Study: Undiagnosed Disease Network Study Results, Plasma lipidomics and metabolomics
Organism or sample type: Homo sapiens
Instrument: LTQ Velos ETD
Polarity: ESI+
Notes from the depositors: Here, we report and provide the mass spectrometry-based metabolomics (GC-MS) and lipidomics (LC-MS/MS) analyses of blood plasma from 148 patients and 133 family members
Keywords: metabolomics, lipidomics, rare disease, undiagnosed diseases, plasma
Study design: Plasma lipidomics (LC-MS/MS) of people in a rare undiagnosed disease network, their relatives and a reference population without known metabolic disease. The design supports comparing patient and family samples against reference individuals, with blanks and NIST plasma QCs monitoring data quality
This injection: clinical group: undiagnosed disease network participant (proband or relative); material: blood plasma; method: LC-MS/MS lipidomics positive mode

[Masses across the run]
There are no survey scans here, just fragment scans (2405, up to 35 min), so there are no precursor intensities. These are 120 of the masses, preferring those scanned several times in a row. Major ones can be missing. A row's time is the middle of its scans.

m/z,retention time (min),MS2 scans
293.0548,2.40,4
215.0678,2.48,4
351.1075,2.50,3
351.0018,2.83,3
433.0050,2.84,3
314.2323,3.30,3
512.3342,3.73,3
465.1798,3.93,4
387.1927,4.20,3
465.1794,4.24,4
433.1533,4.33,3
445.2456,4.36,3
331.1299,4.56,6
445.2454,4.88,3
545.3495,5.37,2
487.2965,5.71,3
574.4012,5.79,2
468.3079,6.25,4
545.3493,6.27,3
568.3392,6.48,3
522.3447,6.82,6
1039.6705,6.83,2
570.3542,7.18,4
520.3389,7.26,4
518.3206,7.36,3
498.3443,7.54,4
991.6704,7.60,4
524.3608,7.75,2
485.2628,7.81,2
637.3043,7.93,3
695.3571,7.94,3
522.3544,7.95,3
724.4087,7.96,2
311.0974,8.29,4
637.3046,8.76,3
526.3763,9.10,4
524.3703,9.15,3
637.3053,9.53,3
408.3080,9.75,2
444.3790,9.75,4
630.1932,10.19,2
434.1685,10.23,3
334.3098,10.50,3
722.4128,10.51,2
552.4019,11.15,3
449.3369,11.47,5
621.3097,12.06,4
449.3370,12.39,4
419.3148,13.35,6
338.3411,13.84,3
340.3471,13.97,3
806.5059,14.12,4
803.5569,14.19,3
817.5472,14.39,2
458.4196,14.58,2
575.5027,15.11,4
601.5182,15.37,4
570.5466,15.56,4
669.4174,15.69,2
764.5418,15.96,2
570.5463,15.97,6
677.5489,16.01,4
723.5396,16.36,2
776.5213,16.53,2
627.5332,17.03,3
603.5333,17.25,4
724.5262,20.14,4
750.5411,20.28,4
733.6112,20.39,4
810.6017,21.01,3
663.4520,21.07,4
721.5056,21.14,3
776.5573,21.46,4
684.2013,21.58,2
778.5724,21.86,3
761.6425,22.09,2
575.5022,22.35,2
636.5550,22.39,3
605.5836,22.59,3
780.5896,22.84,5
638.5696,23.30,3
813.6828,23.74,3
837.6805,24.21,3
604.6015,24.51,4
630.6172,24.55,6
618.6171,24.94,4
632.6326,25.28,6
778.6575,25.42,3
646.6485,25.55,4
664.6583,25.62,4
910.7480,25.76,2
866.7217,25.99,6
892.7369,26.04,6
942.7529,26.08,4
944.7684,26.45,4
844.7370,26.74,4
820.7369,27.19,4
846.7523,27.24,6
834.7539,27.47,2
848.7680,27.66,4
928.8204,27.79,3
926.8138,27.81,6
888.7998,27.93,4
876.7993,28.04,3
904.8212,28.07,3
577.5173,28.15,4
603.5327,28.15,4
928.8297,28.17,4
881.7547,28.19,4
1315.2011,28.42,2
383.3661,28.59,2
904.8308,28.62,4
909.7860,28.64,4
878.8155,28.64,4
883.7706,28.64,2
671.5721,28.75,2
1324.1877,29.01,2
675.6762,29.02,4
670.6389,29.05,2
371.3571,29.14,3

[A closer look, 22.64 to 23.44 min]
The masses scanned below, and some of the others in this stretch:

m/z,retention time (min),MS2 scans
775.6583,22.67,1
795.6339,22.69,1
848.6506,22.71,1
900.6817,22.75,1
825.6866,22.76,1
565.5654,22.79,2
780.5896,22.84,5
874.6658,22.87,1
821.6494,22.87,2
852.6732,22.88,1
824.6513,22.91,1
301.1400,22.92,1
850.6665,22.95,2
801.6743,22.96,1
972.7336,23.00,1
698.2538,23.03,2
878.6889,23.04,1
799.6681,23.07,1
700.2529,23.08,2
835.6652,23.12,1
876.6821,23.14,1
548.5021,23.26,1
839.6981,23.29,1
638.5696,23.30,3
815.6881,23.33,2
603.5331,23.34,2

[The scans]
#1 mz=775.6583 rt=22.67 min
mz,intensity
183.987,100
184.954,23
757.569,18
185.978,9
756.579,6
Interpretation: Tentative composition C44H90N2O6P+. What was isolated is the M+2 isotope of that ion.

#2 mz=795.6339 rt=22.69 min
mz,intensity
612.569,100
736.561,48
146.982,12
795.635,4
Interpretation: C44H89N2NaO6P+; most likely C44H89N2O6P as [M+Na]+. No structure assigned.
Fragment ions: 146.982 = C2H5NaO4P+; 736.561 = C41H80NNaO6P+ (loss of C3H9N); 795.635 = C44H89N2NaO6P+ (precursor)

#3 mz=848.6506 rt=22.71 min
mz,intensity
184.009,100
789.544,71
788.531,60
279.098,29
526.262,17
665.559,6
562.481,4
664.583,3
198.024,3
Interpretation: Composition C50H91NO7P+; not identified further. A better scan would help confirm this. Some main peaks are unassigned, so the spectrum may be mixed.

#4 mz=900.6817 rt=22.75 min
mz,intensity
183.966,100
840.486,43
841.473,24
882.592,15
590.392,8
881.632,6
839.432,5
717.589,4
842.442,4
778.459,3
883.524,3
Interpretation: Tentative composition C54H95NO7P+. A better scan would help confirm this.

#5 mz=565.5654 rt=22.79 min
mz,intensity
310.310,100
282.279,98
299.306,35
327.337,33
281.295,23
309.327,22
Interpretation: Likely N-[2-(hexadecanoylamino)ethyl]octadecanamide, CCCCCCCCCCCCCCCCCC(=O)NCCNC(=O)CCCCCCCCCCCCCCC or a close isomer (C36H72N2O2, [M+H]+).
Fragment ions: 281.295 = C18H37N2+; 282.279 = C18H36NO+; 299.306 = C18H39N2O+; 309.327 = C20H41N2+; 310.310 = C20H40NO+; 327.337 = C20H43N2O+

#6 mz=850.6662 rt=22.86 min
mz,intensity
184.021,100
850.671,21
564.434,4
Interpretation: Tentative composition C50H93NO7P+. A better scan would help confirm this. Some main peaks are unassigned, so the spectrum may be mixed.

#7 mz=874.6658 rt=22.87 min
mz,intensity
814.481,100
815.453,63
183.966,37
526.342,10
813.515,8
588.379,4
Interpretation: Tentative composition C52H93NO7P+. A better scan would help confirm this. Some main peaks are unassigned, so the spectrum may be mixed.

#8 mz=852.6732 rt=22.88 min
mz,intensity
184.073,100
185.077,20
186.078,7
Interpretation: Likely the lipid PC O-42:5 (C50H92NO7P, [M+H]+). What was isolated is the M+2 isotope of that ion.

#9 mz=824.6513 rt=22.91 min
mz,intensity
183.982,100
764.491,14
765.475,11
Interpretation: Tentative composition C48H91NO7P+. Some main peaks are unassigned, so the spectrum may be mixed.

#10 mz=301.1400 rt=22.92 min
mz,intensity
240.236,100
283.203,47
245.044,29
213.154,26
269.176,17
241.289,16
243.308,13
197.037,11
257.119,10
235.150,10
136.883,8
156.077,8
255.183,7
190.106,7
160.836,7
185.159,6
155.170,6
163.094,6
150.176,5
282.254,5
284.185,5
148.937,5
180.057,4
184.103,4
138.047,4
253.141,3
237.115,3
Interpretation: Tentative composition C16H22NaO4+. A better scan would help confirm this.

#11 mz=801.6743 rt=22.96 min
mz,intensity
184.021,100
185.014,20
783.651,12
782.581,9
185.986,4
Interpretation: Tentative composition C46H92N2O6P+. What was isolated is the M+2 isotope of that ion.

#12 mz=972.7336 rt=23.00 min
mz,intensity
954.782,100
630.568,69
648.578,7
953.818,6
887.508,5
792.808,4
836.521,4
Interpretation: Tentative composition C54H102NO13+. A better scan would help confirm this. Some main peaks are unassigned, so the spectrum may be mixed.

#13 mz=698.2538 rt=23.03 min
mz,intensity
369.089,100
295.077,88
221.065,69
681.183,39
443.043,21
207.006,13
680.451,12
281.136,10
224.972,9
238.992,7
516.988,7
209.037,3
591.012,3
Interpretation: Reads as siloxane background ion. A better scan would help confirm this.

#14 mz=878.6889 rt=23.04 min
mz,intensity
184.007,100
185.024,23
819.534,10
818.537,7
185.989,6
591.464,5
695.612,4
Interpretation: A weak lead: PC O-44:6, C52H94NO7P, [M+H]+. What was isolated is the M+2 isotope of that ion.

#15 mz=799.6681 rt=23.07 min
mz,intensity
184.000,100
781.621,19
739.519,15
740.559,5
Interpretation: Likely the lipid SM 41:2;O2 (C46H91N2O6P, [M+H]+). A better scan would help confirm this.
Fragment ions: 184.000 = C3H7NO6P+

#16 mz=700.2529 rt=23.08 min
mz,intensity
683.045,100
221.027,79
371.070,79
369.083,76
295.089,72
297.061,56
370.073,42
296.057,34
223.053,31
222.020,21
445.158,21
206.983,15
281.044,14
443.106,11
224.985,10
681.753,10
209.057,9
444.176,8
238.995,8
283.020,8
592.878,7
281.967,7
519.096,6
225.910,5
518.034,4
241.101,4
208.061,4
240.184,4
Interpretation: Reads as siloxane background ion. A better scan would help confirm this.

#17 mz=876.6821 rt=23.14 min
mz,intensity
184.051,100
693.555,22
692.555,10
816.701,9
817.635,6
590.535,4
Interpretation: Tentative composition C52H95NO7P+. A better scan would help confirm this.
Fragment ions: 184.051 = C12H8O2+•

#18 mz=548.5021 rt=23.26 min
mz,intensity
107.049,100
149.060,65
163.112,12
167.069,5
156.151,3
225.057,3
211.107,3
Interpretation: Likely Irganox 1076, CCCCCCCCCCCCCCCCCCOC(=O)CCc1cc(C(C)(C)C)c(O)c(C(C)(C)C)c1 or a close isomer (C35H62O3, [M+NH4]+).
Fragment ions: 107.049 = C7H7O+; 149.060 = C9H9O2+; 163.112 = C11H15O+

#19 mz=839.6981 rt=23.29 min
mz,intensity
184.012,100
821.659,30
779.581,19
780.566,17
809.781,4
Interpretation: Tentative composition C49H96N2O6P+. A better scan would help confirm this.

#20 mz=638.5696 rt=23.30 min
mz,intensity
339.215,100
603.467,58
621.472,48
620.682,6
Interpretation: Composition C39H76NO5+; not identified further. A better scan would help confirm this. Some main peaks are unassigned, so the spectrum may be mixed.

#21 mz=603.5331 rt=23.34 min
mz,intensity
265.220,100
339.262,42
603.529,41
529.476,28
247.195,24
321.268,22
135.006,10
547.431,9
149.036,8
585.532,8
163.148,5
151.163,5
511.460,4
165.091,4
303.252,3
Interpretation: Composition C39H71O4+; not identified further. A better scan would help confirm this. Some main peaks are unassigned, so the spectrum may be mixed.

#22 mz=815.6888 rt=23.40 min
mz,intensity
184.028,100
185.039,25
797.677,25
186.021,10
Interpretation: A weak lead: SM 42:2;O2, C47H93N2O6P, [M+H]+. What was isolated is the M+2 isotope of that ion.

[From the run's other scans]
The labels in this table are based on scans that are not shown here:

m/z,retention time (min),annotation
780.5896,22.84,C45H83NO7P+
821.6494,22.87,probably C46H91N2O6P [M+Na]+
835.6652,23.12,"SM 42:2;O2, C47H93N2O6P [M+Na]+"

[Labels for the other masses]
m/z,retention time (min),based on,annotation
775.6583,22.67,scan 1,perhaps an isotope peak of C44H90N2O6P+
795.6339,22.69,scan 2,probably C44H89N2O6P [M+Na]+
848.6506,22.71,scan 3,probably C50H91NO7P+ (the spectrum may be mixed)
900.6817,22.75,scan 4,tentatively C54H95NO7P+
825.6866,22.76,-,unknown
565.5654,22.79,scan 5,"likely N-[2-(hexadecanoylamino)ethyl]octadecanamide or an isomer, C36H72N2O2 [M+H]+, usually a lab contaminant"
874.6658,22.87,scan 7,tentatively C52H93NO7P+ (the spectrum may be mixed)
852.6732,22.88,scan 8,perhaps an isotope peak of C50H93NO7P+
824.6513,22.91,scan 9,tentatively C48H91NO7P+ (the spectrum may be mixed)
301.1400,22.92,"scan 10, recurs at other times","tentatively C16H22NaO4+ (perhaps background, or a peak's tail)"
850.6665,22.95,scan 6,tentatively C50H93NO7P+ (the spectrum may be mixed)
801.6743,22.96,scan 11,perhaps an isotope peak of C46H92N2O6P+
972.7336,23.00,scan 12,tentatively C54H102NO13+ (the spectrum may be mixed)
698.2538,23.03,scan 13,probably a siloxane background ion
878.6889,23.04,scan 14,perhaps an isotope peak of C52H95NO7P+
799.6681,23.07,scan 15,"likely SM 41:2;O2, C46H91N2O6P [M+H]+"
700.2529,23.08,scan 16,probably a siloxane background ion
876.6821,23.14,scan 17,tentatively C52H95NO7P+
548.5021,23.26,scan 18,"likely Irganox 1076 or an isomer, C35H62O3 [M+NH4]+, usually a lab contaminant"
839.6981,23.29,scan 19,tentatively C49H96N2O6P+
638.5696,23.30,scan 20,probably C39H76NO5+ (the spectrum may be mixed)
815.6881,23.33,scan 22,perhaps an isotope peak of C47H94N2O6P+
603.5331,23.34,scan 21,probably C39H71O4+ (the spectrum may be mixed)